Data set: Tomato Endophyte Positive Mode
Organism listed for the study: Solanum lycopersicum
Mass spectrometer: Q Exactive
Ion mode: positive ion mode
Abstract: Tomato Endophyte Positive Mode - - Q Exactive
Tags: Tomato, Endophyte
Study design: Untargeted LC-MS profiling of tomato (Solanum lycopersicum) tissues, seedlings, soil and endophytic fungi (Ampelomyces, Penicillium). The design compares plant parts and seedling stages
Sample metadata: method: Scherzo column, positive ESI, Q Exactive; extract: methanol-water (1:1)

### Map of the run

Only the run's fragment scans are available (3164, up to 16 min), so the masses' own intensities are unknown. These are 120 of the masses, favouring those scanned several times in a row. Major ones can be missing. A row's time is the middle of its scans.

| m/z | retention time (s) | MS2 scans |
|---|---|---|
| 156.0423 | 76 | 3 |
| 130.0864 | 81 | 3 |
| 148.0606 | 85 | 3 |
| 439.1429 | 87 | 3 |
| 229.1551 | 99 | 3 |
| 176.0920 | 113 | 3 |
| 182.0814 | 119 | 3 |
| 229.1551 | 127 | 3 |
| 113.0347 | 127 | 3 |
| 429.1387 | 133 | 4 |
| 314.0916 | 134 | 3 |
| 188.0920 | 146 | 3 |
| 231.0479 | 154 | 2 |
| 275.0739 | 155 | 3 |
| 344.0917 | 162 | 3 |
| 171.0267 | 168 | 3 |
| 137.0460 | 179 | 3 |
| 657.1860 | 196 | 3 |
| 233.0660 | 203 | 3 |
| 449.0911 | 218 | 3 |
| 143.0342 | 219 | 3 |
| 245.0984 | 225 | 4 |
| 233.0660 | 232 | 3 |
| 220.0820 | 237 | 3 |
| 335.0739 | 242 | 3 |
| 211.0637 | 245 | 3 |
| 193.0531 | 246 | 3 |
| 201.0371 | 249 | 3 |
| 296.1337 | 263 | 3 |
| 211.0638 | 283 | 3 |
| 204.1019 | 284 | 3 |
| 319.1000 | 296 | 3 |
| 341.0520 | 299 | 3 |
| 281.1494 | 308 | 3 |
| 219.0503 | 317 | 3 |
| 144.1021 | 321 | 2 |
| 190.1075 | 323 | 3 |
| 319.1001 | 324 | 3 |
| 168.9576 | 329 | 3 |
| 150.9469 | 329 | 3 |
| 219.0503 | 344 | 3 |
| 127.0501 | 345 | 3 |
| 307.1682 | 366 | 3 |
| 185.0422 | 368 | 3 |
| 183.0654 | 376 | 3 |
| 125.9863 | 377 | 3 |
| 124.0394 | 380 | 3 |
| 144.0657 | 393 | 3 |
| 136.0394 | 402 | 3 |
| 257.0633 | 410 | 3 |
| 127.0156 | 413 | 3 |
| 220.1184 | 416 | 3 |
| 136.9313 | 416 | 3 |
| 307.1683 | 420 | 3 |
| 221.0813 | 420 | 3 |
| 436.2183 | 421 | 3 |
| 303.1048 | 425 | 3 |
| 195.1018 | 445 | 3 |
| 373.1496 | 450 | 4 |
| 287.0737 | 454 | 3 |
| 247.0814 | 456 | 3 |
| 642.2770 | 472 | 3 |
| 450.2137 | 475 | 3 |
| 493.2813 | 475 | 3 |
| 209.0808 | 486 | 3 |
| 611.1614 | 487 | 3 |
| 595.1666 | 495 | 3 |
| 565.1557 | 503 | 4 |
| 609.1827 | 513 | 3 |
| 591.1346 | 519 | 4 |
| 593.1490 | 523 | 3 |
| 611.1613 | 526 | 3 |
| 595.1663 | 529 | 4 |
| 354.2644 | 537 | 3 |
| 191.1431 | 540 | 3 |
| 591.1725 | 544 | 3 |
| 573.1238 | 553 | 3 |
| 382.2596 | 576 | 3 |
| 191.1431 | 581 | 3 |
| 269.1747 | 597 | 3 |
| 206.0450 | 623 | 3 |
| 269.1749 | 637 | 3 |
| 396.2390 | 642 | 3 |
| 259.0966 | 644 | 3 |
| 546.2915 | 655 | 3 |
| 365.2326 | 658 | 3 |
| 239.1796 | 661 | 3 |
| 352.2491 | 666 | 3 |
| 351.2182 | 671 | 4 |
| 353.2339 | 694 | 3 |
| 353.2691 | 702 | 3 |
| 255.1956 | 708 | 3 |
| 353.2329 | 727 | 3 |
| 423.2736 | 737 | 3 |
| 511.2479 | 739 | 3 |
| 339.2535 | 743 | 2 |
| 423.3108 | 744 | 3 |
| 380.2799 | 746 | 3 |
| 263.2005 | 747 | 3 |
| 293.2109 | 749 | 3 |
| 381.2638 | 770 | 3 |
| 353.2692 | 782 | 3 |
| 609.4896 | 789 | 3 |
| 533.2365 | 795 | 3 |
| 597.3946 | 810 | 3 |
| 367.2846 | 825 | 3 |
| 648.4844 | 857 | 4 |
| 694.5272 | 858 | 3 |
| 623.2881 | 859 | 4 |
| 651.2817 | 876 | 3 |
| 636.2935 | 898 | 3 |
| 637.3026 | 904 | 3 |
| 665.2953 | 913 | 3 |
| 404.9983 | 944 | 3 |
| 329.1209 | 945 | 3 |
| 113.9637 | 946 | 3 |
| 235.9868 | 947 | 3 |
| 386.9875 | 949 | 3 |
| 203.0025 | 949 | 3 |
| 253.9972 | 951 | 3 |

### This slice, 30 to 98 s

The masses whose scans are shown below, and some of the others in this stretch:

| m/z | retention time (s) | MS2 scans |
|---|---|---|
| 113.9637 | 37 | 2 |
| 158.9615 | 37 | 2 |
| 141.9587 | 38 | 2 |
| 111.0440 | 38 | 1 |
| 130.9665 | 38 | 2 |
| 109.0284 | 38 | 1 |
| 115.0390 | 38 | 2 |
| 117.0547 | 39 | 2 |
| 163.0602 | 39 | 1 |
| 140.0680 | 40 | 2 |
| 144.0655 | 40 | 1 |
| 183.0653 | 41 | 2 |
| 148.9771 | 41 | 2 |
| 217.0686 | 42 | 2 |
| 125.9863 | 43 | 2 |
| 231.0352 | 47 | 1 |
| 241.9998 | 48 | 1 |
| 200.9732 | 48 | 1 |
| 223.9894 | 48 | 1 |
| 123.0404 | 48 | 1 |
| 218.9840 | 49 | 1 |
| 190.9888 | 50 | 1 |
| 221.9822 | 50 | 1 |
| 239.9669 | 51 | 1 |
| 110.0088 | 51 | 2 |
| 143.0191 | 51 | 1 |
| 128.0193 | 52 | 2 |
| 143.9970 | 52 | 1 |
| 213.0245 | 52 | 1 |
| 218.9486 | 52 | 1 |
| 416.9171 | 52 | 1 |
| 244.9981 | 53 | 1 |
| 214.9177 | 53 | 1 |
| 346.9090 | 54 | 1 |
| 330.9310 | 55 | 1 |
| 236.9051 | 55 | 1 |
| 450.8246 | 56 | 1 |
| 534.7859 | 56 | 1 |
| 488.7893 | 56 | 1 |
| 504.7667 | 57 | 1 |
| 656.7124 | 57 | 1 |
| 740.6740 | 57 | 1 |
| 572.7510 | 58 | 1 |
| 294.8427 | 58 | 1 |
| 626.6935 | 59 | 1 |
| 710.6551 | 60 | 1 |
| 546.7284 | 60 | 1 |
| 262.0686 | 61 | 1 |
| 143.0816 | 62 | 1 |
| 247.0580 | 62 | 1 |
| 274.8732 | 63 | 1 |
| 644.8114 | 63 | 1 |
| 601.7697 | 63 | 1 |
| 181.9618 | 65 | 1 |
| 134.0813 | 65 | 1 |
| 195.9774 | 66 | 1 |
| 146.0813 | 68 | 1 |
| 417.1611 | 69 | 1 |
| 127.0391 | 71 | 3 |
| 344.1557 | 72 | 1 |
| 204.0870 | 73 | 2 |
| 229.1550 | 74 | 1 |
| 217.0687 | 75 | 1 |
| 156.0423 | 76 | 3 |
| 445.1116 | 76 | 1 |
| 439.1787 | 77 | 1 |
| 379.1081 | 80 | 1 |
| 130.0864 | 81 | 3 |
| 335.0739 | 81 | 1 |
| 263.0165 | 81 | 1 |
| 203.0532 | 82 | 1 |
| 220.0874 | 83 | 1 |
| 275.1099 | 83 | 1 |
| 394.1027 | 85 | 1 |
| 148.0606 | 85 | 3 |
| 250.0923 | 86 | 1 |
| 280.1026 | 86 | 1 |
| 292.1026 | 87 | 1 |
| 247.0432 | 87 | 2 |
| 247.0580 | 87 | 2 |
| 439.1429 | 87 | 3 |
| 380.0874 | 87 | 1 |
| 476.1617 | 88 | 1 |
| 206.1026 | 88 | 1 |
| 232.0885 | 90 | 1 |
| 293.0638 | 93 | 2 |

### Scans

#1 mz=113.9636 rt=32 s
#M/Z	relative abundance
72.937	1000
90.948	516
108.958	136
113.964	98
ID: Reads as iron adduct ion (FeC2H4NO+).

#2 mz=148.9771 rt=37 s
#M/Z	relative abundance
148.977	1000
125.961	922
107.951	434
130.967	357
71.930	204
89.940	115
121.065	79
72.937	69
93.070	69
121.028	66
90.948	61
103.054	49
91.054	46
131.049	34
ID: Reads as iron adduct ion (FeC2H7NO3+).

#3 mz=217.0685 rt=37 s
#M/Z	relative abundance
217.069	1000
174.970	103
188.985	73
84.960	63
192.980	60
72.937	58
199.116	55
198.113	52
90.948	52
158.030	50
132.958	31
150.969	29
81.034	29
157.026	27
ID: Reads as inorganic or metal-containing ion. This scan alone may not settle the call.

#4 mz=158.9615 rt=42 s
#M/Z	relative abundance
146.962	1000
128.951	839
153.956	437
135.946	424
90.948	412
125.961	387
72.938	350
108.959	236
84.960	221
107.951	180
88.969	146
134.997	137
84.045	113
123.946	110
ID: Reads as salt cluster ion.

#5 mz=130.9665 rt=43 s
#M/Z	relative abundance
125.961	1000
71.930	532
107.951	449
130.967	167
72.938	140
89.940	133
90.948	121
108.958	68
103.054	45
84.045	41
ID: Reads as inorganic or metal-containing ion.

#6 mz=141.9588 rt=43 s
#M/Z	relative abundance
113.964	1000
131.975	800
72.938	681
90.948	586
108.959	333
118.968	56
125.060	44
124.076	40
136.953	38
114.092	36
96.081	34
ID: Reads as inorganic or metal-containing ion.

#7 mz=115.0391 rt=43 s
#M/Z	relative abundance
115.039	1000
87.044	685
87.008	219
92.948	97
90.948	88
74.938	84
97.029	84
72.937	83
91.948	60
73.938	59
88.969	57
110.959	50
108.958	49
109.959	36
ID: C5H7O3+; most likely C5H6O3 as [M+H]+. No structure assigned.
Peak formulas, by exact mass: 87.008 C3H3O3+ (C2H4 lost); 87.044 C4H7O2+ (CO lost); 97.029 C5H5O2+ (H2O lost); 115.039 C5H7O3+ precursor
Ranked candidates for C5H6O3 [M+H]+: 12% 4-hydroxy-2,3-dihydropyran-6-one, O=C1C=C(O)CCO1; 6% 2,3-dihydro-1,4-dioxepin-5-one, O=C1C=COCCO1; 5% CC1=C(O)C(=O)CO1; 77% something else

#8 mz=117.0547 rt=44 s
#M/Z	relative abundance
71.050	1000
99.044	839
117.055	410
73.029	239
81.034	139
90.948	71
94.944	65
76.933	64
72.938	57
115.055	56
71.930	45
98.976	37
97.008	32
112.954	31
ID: C5H9O3+; most likely C5H8O3 as [M+H]+. No structure assigned.
Peak formulas, by exact mass: 71.050 C4H7O+ (CH2O2 lost); 73.029 C3H5O2+ (C2H4O lost); 81.034 C5H5O+ (2 H2O lost); 99.044 C5H7O2+ (H2O lost); 117.055 C5H9O3+ precursor

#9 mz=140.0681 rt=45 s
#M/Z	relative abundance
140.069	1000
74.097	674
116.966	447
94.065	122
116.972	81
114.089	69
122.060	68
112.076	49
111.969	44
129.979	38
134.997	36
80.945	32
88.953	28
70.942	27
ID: Reads as inorganic or metal-containing ion. This scan alone may not settle the call.

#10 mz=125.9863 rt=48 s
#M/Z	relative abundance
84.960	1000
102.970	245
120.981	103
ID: Reads as calcium adduct ion (CaC3H4NO2+).

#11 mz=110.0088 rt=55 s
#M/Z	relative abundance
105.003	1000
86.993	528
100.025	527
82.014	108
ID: Reads as magnesium adduct ion (MgC3H4NO2+).

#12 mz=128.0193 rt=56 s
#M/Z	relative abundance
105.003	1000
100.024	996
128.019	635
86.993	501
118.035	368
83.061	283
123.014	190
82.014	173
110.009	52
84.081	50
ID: Reads as magnesium adduct ion (MgC3H6NO3+).

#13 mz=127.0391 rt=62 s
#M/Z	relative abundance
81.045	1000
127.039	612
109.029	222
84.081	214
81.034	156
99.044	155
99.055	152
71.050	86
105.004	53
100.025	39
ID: Mass differences fit H2O to 109.029, CO to 99.044, CH2O2 to 81.034. Fragments with one fitting formula: 109.029 C6H5O2+, 99.044 C5H7O2+, 81.045 C4H5N2+, 81.034 C5H5O+, 71.050 C4H7O+.

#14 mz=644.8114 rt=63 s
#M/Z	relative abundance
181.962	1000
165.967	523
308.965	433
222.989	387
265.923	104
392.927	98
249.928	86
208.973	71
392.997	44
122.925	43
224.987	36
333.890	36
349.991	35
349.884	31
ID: Reads as inorganic or metal-containing ion.

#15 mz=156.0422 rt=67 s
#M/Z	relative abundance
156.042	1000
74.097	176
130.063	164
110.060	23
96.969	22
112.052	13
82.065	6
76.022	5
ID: Ion formula probably C5H11KNO2+. Another ion of the same compound would help confirm this.

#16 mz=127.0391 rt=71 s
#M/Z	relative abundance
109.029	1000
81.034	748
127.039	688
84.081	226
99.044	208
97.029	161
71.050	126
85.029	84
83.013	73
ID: Mass differences fit H2O to 109.029, CO to 99.044, CH2O to 97.029, CH2O2 to 81.034. Fragments with one fitting formula: 109.029 C6H5O2+, 99.044 C5H7O2+, 97.029 C5H5O2+, 85.029 C4H5O2+, 83.013 C4H3O2+, 81.034 C5H5O+, 71.050 C4H7O+.

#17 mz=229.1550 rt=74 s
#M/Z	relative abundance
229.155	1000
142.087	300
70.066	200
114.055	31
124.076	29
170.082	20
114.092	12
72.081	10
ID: Tentatively Tmap, CC(C(=O)N1CCCC1C(=O)[O-])[N+](C)(C)C (C11H21N2O3, [M]+). Class: Carboxylic acids and derivatives.
Peak formulas, by exact mass: 70.066 C4H8N+; 114.055 C5H8NO2+; 124.076 C7H10NO+; 142.087 C7H12NO2+ (C4H9NO lost); 170.082 C8H12NO3+ (C3H9N lost); 229.155 C11H21N2O3+ precursor
Ranked candidates for C11H20N2O3 [M]+: 69% Tmap, CC(C(=O)N1CCCC1C(=O)[O-])[N+](C)(C)C; 31% something else

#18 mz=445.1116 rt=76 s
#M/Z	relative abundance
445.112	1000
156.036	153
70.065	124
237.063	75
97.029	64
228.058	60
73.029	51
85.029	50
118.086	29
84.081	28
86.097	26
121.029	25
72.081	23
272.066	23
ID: Fragments with one fitting formula: 118.086 C5H12NO2+, 97.029 C5H5O2+, 86.097 C5H12N+, 85.029 C4H5O2+, 84.081 C5H10N+, 73.029 C3H5O2+, 72.081 C4H10N+, 70.065 C4H8N+. Often a marker: 86.097 (leucine or isoleucine immonium), 84.081 (lysine or pipecolate immonium), 70.065 (proline immonium); isomers are possible.

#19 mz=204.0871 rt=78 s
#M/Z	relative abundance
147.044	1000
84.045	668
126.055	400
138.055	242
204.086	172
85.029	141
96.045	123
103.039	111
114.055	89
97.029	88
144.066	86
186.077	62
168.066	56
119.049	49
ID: The ion is C8H14NO5+.
Peak formulas, by exact mass: 84.045 C4H6NO+; 85.029 C4H5O2+; 96.045 C5H6NO+; 97.029 C5H5O2+; 103.039 C4H7O3+; 114.055 C5H8NO2+ (C3H6O3 lost); 126.055 C6H8NO2+ (C2H6O3 lost); 138.055 C7H8NO2+; 144.066 C6H10NO3+ (C2H4O2 lost); 168.066 C8H10NO3+ (2 H2O lost); 186.077 C8H12NO4+ (H2O lost); 204.086 C8H14NO5+ precursor

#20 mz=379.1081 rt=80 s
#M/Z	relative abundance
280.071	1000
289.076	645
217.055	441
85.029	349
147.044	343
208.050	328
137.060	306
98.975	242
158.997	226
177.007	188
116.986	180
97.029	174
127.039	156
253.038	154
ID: Reads as calcium adduct ion (CaC14H26NO6Cl+).

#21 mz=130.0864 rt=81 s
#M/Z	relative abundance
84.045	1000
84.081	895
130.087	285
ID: Tentatively Pipecolic acid, O=C(O)C1CCCCN1 (C6H11NO2, [M+H]+).
Peak formulas, by exact mass: 84.045 C4H6NO+ (C2H6O lost); 84.081 C5H10N+ (CH2O2 lost); 130.087 C6H12NO2+ precursor
Ranked candidates for C6H11NO2 [M+H]+: 70% Pipecolic acid, O=C(O)C1CCCCN1; 30% something else

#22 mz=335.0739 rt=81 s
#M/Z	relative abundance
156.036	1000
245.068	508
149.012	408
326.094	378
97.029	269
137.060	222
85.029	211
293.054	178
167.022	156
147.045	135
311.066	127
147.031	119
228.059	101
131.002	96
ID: Fragments with one fitting formula: 97.029 C5H5O2+, 85.029 C4H5O2+.

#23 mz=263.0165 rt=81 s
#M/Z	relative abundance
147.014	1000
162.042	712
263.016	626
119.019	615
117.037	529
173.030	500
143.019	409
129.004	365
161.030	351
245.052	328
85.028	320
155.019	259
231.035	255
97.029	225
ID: Fragments with one fitting formula: 97.029 C5H5O2+, 85.028 C4H5O2+.

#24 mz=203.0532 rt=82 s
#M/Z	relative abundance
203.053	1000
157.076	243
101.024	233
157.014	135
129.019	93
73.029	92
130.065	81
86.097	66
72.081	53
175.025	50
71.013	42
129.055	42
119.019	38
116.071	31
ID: Fragments with one fitting formula: 157.076 C10H9N2+, 157.014 C6H5O5+, 130.065 C9H8N+, 129.019 C5H5O4+, 73.029 C3H5O2+. Often a marker: 130.065 (indole methylene); isomers are possible.

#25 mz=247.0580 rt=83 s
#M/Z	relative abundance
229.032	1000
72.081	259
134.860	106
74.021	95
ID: Ion formula probably C11H12NaO5+. Another ion of the same compound would help confirm this.

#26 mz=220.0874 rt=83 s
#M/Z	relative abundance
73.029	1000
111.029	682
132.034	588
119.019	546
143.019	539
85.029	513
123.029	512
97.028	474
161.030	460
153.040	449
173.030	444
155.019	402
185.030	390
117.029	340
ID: No annotation.

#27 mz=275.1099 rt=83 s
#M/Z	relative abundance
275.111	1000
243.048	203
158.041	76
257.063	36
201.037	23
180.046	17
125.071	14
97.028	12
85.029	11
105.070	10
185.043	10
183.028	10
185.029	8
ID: Ion formula probably C10H20NaO7+. Another ion of the same compound would help confirm this.

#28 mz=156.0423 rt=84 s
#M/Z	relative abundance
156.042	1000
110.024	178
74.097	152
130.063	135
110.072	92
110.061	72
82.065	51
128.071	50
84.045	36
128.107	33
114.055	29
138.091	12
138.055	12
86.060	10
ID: Fragments with one fitting formula: 110.024 C5H4NO2+, 84.045 C4H6NO+. Often a marker: 84.045 (glutamate or glutamine fragment); isomers are possible.

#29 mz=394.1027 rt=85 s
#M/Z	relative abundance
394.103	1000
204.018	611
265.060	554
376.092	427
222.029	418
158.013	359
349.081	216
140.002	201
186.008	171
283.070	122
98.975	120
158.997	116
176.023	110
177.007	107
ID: Reads as metal adduct ion.

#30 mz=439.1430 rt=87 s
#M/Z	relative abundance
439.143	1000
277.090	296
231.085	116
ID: C15H28NaO13+; most likely C15H28O13 as [M+Na]+. No structure assigned.
Peak formulas, by exact mass: 231.085 C8H16NaO6+; 277.090 C9H18NaO8+; 439.143 C15H28NaO13+ precursor

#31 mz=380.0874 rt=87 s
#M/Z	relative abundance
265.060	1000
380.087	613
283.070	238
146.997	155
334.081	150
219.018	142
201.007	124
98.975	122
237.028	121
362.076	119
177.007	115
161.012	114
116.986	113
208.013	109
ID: Reads as metal adduct ion.

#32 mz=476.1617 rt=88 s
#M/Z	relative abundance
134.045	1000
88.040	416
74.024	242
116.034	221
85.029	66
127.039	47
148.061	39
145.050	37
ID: Fragments with one fitting formula: 116.034 C4H6NO3+, 88.040 C3H6NO2+, 85.029 C4H5O2+, 74.024 C2H4NO2+.

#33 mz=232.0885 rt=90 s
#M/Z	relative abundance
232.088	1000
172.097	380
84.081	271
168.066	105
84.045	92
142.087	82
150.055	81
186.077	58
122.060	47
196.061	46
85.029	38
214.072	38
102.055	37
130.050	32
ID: Fragments with one fitting formula: 172.097 C8H14NO3+.

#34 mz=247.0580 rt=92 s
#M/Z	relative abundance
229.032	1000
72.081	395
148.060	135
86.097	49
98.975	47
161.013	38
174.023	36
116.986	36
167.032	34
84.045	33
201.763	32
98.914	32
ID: Ion formula probably C11H12NaO5+. Another ion of the same compound would help confirm this.

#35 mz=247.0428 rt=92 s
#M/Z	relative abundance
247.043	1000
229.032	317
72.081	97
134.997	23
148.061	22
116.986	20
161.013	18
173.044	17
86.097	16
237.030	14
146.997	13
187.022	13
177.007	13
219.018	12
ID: C7H12NaO8+; most likely C7H12O8 as [M+Na]+. No structure assigned.
Peak formulas, by exact mass: 173.044 C7H9O5+; 229.032 C7H10NaO7+ (H2O lost); 247.043 C7H12NaO8+ precursor
Ranked candidates for C7H12O8 [M+Na]+: 5% 2,3-dihydroxy-3-(3,4,5-trihydroxyoxolan-2-yl)propanoic acid, O=C(O)C(O)C(O)C1OC(O)C(O)C1O; 5% O=C(O)OCC1OC(O)C(O)C(O)C1O; 90% something else

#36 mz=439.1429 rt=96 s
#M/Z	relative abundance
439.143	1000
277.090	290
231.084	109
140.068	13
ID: C15H28NaO13+; most likely C15H28O13 as [M+Na]+. No structure assigned.
Peak formulas, by exact mass: 231.084 C8H16NaO6+; 277.090 C9H18NaO8+; 439.143 C15H28NaO13+ precursor

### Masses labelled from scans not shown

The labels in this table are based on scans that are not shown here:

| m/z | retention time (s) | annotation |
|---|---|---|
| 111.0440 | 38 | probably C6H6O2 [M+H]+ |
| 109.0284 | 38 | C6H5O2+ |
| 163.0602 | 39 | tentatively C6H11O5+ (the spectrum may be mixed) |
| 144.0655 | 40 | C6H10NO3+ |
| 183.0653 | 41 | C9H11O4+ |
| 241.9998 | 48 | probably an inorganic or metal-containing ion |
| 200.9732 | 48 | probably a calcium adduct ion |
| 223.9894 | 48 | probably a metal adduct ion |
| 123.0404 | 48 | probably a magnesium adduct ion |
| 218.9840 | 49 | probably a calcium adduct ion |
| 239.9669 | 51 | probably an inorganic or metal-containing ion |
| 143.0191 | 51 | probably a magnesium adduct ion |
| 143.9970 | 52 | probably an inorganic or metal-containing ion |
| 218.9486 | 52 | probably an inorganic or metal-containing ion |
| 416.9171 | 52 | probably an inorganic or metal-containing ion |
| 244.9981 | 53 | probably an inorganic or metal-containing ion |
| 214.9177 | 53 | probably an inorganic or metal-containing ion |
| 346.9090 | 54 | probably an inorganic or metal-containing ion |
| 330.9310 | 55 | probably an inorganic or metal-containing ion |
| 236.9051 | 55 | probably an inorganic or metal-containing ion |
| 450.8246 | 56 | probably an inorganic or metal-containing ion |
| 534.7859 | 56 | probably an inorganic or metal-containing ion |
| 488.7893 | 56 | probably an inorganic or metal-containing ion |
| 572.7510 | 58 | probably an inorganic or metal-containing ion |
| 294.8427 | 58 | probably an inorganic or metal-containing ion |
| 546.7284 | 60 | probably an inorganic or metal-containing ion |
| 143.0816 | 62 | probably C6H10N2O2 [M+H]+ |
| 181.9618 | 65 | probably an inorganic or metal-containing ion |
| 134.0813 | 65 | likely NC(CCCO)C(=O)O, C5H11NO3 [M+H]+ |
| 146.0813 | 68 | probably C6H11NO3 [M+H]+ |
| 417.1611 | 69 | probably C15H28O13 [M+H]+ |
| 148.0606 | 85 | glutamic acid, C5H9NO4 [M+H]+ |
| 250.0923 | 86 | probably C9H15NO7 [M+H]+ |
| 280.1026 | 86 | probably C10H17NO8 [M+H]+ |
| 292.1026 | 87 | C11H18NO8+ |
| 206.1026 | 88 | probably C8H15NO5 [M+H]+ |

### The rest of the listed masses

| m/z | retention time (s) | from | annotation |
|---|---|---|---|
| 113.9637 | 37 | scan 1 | probably an iron adduct ion |
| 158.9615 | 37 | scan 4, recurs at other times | probably a salt cluster ion (perhaps background, or a peak's tail) |
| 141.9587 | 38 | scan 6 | probably an inorganic or metal-containing ion |
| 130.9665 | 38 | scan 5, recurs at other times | probably an inorganic or metal-containing ion (perhaps background, or a peak's tail) |
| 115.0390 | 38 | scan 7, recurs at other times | probably C5H6O3 [M+H]+ (perhaps background, or a peak's tail) |
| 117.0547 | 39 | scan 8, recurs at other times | probably C5H8O3 [M+H]+ (perhaps background, or a peak's tail) |
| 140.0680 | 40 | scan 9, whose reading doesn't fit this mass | no label |
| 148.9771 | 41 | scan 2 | probably an iron adduct ion |
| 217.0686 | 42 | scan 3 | probably an inorganic or metal-containing ion |
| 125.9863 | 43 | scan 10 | probably a calcium adduct ion |
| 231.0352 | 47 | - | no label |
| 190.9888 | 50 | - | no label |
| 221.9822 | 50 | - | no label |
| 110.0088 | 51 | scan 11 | probably a magnesium adduct ion |
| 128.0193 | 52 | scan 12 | probably a magnesium adduct ion |
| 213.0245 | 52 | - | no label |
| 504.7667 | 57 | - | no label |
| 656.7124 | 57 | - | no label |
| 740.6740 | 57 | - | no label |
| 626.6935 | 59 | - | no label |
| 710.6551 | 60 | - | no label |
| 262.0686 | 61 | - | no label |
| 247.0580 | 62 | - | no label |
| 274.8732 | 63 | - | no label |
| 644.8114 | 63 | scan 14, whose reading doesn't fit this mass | no label |
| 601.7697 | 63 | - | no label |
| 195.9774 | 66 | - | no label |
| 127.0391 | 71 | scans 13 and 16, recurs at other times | no label (perhaps background, or a peak's tail) |
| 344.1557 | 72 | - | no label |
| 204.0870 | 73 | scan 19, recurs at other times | C8H14NO5+ (perhaps background, or a peak's tail) |
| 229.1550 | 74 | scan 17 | tentatively Tmap, C11H21N2O3 [M]+ |
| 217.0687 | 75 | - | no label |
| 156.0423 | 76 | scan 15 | tentatively C5H11KNO2+ |
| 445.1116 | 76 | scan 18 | no label |
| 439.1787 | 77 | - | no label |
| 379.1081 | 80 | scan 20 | probably a calcium adduct ion |
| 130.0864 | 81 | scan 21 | tentatively Pipecolic acid, C6H11NO2 [M+H]+ |
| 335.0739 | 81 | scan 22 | no label |
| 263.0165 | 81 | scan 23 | no label |
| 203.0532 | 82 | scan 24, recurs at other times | no label (perhaps background, or a peak's tail) |
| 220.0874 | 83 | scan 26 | no label |
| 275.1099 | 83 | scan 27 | tentatively C10H20NaO7+ |
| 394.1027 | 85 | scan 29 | probably a metal adduct ion |
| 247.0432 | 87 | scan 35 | probably C7H12O8 [M+Na]+ |
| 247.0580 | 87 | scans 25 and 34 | tentatively C11H12NaO5+ |
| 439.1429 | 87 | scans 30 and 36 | probably C15H28O13 [M+Na]+ |
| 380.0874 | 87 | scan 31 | probably a metal adduct ion |
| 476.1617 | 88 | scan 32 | no label |
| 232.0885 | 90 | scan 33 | no label |
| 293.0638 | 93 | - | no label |